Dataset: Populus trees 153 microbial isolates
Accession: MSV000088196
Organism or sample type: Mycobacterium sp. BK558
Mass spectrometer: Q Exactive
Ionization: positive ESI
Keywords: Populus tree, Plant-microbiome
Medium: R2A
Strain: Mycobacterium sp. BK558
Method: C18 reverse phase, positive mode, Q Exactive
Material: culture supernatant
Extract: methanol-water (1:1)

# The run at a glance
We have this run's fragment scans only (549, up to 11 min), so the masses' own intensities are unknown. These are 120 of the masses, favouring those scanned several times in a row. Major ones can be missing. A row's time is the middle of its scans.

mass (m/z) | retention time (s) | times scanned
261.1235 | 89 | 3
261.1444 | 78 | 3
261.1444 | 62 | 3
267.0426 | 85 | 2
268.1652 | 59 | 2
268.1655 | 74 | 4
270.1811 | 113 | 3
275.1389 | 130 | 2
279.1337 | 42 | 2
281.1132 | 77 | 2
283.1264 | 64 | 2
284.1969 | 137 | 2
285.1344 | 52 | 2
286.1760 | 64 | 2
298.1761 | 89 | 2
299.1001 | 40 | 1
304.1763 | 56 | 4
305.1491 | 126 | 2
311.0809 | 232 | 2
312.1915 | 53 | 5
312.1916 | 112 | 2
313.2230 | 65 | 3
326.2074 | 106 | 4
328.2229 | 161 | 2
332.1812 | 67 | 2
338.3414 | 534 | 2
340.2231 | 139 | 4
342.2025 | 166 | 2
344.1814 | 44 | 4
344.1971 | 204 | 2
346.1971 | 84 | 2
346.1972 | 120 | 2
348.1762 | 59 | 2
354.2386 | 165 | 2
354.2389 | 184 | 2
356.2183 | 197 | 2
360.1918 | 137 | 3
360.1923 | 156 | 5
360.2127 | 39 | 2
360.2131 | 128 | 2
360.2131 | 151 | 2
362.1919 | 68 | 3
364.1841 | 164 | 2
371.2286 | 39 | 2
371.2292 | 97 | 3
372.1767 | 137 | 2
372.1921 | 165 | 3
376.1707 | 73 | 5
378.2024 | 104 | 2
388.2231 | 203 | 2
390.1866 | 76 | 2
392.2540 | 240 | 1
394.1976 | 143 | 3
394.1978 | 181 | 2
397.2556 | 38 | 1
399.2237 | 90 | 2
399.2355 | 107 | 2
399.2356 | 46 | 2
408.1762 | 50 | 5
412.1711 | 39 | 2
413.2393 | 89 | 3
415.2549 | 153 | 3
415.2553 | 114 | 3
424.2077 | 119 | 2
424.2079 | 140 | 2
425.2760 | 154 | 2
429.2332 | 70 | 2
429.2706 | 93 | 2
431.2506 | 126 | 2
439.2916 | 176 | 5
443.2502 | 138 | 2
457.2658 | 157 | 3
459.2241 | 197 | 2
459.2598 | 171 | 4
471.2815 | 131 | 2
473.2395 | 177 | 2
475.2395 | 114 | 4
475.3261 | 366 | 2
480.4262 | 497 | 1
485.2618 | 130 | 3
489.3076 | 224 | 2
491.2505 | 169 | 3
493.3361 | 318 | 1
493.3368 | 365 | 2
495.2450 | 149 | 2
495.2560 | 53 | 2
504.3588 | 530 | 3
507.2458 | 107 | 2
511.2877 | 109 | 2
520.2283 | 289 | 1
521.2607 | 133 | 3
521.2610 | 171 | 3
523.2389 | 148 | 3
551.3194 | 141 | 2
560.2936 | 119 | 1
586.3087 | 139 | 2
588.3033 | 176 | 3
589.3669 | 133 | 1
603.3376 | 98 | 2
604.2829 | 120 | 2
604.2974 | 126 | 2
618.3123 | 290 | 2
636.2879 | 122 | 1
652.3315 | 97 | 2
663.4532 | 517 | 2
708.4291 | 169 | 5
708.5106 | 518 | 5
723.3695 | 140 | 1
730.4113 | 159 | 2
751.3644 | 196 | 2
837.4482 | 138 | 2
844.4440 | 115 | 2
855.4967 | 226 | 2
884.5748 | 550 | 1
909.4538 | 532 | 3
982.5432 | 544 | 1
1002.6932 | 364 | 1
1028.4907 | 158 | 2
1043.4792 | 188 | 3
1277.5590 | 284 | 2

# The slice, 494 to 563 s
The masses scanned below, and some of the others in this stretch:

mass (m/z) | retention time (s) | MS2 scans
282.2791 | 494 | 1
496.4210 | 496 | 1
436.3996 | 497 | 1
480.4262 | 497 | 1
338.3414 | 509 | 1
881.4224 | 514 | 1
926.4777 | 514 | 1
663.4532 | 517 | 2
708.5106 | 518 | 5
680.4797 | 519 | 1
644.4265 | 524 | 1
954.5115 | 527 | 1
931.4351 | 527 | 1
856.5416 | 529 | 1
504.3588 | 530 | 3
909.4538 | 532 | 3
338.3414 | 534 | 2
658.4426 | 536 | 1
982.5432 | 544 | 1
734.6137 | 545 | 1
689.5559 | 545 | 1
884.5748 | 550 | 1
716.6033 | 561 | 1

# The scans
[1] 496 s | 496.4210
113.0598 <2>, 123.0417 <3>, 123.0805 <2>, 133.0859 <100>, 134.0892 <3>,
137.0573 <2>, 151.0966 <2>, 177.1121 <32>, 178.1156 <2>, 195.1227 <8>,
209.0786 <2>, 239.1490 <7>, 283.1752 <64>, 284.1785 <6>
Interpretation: C26H58NO7+; most likely C26H54O7 as [M+NH4]+. No structure assigned.
Peak assignments: m/z 195.1227 C8H19O5+; m/z 239.1490 C10H23O6+; m/z 283.1752 C12H27O7+
Chance of each structure for C26H54O7 [M+NH4]+: 3,6,9,12,15,18-Hexaoxadotriacontan-1-ol, CCCCCCCCCCCCCCOCCOCCOCCOCCOCCOCCO: 43%; CCCCCCCCCCCCC(C)OCCOCCOCCOCCOCCOCCO (in silico): 7%; not listed: 50%

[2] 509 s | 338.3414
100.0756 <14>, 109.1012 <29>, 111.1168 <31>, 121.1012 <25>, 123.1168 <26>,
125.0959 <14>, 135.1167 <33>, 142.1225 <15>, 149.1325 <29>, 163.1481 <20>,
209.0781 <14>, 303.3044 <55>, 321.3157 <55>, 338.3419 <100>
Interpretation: Tentative: FA 22:1 amide (C22H43NO, [M+H]+).
Peak assignments: m/z 109.1012 C8H13+; m/z 111.1168 C8H15+; m/z 121.1012 C9H13+; m/z 123.1168 C9H15+; m/z 135.1167 C10H15+; m/z 142.1225 C8H16NO+; m/z 149.1325 C11H17+; m/z 163.1481 C12H19+; m/z 303.3044 C22H39+ loss of H2O + NH3; m/z 321.3157 C22H41O+ loss of NH3; m/z 338.3419 precursor

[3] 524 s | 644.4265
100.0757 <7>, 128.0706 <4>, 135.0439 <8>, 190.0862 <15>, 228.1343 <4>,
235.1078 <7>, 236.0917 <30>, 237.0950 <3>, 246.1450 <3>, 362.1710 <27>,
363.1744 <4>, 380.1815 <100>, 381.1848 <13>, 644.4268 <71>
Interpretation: Best ion formula, uncertain: C36H58N3O7+.
Peak assignments: m/z 100.0757 C5H10NO+; m/z 128.0706 C6H10NO2+; m/z 135.0439 C8H7O2+; m/z 190.0862 C11H12NO2+; m/z 235.1078 C12H15N2O3+; m/z 236.0917 C12H14NO4+; m/z 362.1710 C18H24N3O5+; m/z 380.1815 C18H26N3O6+; m/z 644.4268 precursor

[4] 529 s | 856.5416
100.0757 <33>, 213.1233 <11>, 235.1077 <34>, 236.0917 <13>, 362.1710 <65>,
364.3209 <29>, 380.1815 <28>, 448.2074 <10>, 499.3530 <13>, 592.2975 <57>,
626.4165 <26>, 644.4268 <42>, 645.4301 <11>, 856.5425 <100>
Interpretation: Low-mass fragments fit 100.0757 C5H10NO+.

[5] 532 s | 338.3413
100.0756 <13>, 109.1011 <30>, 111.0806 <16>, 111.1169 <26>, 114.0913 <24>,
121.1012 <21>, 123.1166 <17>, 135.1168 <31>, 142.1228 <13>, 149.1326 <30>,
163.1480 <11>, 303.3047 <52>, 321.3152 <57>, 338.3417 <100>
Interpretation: C22H43NO, [M+H]+: FA 22:1 amide or an isomer (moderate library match). Compound class: fatty acid amide.
Peak assignments: m/z 109.1011 C8H13+; m/z 111.1169 C8H15+; m/z 114.0913 C6H12NO+; m/z 121.1012 C9H13+; m/z 123.1166 C9H15+; m/z 135.1168 C10H15+; m/z 142.1228 C8H16NO+; m/z 149.1326 C11H17+; m/z 163.1480 C12H19+; m/z 303.3047 C22H39+ loss of H2O + NH3; m/z 321.3152 C22H41O+ loss of NH3; m/z 338.3417 precursor

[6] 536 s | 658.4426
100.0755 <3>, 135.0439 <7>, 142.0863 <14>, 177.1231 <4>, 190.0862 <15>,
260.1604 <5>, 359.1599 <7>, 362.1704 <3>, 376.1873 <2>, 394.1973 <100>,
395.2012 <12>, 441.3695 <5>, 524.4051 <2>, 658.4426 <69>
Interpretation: Low-mass fragments fit 142.0863 C7H12NO2+. Tentative formulas, best first: C37H60N3O7+, score 0.35.

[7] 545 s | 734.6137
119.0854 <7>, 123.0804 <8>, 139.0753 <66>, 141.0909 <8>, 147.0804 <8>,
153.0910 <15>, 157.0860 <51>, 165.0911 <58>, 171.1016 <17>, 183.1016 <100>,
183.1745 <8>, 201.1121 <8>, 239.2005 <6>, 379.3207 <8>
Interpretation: Tentative formulas, best first: C41H84NO9+, score 0.85. Under C41H84NO9+: assigned product ions: 379.3207 C24H43O3+, 239.2005 C15H27O2+, 201.1121 C10H17O4+, 183.1745 C12H23O+, 183.1016 C10H15O3+, 171.1016 C9H15O3+, 165.0911 C10H13O2+, 157.0860 C8H13O3+, 153.0910 C9H13O2+, 147.0804 C10H11O+, 141.0909 C8H13O2+, 139.0753 C8H11O2+, 123.0804 C8H11O+, 119.0854 C9H11+.

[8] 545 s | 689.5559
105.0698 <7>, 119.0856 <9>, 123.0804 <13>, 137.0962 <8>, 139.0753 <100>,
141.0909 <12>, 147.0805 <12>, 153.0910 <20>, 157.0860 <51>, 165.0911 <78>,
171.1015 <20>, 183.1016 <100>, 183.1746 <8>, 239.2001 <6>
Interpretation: Tentative formulas, best first: C39H77O9+, score 0.82. Top candidate: [M+H]+ of C39H76O9. Under C39H77O9+: fragments: 239.2001 C15H27O2+, 183.1746 C12H23O+, 183.1016 C10H15O3+, 171.1015 C9H15O3+, 165.0911 C10H13O2+, 157.0860 C8H13O3+, 153.0910 C9H13O2+, 147.0805 C10H11O+, 141.0909 C8H13O2+, 139.0753 C8H11O2+, 137.0962 C9H13O+, 123.0804 C8H11O+, 119.0856 C9H11+, 105.0698 C8H9+.

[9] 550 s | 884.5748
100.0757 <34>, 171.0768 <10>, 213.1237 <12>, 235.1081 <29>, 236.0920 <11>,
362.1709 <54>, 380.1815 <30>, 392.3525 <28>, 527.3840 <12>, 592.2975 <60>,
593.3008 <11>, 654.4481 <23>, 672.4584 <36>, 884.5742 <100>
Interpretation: Low-mass fragments fit 171.0768 C7H11N2O3+, 100.0757 C5H10NO+.

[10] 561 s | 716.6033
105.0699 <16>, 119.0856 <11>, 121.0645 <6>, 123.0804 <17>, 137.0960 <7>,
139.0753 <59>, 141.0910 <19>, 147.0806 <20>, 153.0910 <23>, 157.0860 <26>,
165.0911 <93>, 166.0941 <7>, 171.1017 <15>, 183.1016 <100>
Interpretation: The ion is best explained as C41H82NO8+.
Peak assignments: m/z 105.0699 C8H9+; m/z 119.0856 C9H11+; m/z 121.0645 C8H9O+; m/z 123.0804 C8H11O+; m/z 137.0960 C9H13O+; m/z 139.0753 C8H11O2+; m/z 141.0910 C8H13O2+; m/z 147.0806 C10H11O+; m/z 153.0910 C9H13O2+; m/z 157.0860 C8H13O3+; m/z 165.0911 C10H13O2+; m/z 171.1017 C9H15O3+; m/z 183.1016 C10H15O3+

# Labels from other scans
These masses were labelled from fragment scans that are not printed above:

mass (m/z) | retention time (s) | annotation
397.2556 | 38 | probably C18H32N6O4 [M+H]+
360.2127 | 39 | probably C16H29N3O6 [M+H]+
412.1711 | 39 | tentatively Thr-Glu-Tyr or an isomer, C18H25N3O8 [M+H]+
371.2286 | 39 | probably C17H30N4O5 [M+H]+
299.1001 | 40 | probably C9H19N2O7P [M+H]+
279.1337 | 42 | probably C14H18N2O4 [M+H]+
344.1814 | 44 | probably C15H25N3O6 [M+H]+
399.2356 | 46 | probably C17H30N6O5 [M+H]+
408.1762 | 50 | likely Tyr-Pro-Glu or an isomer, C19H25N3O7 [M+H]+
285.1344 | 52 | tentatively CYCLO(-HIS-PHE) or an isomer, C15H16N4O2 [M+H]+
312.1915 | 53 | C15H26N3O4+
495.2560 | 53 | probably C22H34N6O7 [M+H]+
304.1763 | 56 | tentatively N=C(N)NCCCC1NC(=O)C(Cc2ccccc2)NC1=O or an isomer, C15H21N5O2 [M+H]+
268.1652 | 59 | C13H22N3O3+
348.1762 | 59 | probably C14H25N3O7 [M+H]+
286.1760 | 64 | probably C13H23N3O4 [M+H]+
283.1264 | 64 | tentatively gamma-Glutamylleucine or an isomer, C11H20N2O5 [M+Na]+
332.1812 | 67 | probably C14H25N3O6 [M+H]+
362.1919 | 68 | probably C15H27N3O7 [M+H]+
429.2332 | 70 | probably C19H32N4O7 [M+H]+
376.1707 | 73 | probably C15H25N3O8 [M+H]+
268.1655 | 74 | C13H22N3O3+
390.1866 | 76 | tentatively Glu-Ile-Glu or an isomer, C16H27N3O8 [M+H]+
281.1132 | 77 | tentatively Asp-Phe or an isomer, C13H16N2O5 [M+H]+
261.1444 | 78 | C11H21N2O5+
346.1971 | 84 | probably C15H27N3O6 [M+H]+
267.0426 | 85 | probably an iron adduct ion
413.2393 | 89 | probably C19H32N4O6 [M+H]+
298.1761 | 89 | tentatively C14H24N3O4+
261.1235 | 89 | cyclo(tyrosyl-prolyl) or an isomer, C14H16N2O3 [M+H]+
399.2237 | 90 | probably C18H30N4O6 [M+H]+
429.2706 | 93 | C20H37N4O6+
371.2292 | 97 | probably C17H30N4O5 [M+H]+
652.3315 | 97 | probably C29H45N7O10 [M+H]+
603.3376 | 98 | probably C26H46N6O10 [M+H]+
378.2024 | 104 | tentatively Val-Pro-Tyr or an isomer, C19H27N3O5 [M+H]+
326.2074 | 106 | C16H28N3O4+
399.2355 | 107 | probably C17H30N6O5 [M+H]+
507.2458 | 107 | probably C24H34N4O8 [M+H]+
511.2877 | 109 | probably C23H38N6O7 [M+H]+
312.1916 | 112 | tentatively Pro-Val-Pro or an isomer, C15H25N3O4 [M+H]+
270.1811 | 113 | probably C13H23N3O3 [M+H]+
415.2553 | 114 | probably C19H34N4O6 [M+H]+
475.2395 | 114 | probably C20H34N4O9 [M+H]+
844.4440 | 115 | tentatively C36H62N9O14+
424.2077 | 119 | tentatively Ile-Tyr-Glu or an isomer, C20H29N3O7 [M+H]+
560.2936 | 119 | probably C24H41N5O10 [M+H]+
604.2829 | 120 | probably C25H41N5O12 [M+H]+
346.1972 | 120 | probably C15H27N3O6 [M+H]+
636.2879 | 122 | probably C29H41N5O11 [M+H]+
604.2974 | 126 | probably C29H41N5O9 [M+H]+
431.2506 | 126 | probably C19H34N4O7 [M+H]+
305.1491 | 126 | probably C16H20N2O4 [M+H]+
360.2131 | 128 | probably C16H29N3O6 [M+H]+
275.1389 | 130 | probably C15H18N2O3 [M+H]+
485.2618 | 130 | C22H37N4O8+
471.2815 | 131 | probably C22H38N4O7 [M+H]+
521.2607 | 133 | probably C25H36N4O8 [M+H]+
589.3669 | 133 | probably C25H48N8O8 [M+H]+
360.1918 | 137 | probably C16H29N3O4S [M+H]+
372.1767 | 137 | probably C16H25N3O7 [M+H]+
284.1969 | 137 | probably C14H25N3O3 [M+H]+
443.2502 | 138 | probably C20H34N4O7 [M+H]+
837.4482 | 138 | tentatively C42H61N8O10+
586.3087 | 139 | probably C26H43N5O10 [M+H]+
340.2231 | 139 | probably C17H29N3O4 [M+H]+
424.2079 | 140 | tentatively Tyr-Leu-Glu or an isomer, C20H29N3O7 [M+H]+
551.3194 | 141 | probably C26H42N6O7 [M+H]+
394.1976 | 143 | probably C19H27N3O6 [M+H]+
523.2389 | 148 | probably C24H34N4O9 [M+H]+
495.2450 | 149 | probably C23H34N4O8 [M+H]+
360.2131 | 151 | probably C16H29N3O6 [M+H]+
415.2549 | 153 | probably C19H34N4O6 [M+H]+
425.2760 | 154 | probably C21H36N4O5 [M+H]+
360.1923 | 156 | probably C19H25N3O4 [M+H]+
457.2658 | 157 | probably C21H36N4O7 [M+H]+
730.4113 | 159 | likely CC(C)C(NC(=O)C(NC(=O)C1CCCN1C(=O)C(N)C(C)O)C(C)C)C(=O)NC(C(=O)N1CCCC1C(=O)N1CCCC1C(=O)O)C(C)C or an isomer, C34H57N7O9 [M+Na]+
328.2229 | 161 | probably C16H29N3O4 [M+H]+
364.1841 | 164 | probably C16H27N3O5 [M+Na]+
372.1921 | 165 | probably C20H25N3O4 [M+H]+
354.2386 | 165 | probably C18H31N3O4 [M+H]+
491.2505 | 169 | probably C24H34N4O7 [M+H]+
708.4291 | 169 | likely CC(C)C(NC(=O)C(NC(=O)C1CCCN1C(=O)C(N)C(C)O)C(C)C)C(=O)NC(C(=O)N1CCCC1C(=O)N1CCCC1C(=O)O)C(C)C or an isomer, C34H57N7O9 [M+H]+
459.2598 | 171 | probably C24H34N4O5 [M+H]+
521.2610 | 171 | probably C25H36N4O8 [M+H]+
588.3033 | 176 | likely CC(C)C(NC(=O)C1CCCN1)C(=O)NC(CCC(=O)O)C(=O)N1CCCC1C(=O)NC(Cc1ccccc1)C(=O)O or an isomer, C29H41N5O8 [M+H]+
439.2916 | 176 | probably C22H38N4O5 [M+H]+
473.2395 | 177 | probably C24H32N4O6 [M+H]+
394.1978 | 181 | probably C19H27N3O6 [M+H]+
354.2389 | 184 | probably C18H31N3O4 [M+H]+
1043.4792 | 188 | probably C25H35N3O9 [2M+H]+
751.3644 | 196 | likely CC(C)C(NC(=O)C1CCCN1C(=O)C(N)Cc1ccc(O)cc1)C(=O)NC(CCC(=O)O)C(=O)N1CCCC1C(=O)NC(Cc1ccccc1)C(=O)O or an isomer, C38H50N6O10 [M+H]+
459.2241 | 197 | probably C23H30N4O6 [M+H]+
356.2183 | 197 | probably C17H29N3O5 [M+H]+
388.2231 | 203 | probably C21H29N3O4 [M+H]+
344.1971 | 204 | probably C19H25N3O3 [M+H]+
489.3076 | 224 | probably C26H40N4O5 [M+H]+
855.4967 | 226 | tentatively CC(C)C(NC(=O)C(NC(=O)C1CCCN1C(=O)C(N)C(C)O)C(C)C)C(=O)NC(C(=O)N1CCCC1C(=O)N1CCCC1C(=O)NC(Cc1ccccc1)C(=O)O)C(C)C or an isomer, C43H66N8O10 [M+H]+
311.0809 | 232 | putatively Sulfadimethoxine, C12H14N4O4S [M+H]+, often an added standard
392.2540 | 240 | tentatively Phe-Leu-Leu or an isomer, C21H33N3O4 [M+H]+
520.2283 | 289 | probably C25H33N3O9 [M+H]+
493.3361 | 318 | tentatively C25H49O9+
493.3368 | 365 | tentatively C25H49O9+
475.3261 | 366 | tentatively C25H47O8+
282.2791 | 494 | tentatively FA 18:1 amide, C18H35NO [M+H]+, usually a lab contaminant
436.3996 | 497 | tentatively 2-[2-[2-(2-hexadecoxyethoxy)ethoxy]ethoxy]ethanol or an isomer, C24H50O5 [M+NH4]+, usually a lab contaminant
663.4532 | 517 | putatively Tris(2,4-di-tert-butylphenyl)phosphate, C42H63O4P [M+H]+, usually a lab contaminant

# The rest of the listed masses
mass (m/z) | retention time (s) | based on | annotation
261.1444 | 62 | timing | probably [M+H]+ of the molecule that gives 283.1264 (tentatively gamma-Glutamylleucine or an isomer)
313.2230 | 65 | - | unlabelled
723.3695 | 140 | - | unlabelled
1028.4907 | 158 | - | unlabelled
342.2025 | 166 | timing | probably [M+H]+ of the molecule that gives 364.1841 (C16H27N3O5)
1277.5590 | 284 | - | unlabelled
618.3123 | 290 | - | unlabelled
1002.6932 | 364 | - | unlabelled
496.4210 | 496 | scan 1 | probably C26H54O7 [M+NH4]+
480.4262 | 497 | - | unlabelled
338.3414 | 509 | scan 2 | tentatively FA 22:1 amide or an isomer, C22H43NO [M+H]+, usually a lab contaminant
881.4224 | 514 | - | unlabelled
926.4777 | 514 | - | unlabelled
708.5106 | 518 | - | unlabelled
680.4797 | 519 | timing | probably [M+NH4]+ of the molecule that gives 663.4532 (putatively Tris(2,4-di-tert-butylphenyl)phosphate), usually a lab contaminant
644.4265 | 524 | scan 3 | tentatively C36H58N3O7+
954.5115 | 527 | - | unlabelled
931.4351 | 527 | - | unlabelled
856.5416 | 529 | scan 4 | unlabelled
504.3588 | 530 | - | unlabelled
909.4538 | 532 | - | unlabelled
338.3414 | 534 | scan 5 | tentatively FA 22:1 amide or an isomer, C22H43NO [M+H]+, usually a lab contaminant
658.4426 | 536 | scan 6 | unlabelled
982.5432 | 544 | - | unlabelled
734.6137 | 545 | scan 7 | unlabelled
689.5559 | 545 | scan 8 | unlabelled
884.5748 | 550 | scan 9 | unlabelled
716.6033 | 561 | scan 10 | C41H82NO8+

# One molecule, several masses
- At 64 s, 2 masses probably come from one molecule, tentatively gamma-Glutamylleucine or an isomer (C11H20N2O5): 283.1264 [M+Na]+ and 261.1444 [M+H]+.
- At 164 s, 2 masses probably come from one molecule, C16H27N3O5: 364.1841 [M+Na]+ and 342.2025 [M+H]+.
- At 517 s, 2 masses probably come from one molecule, putatively Tris(2,4-di-tert-butylphenyl)phosphate (C42H63O4P), usually a lab contaminant: 663.4532 [M+H]+ and 680.4797 [M+NH4]+.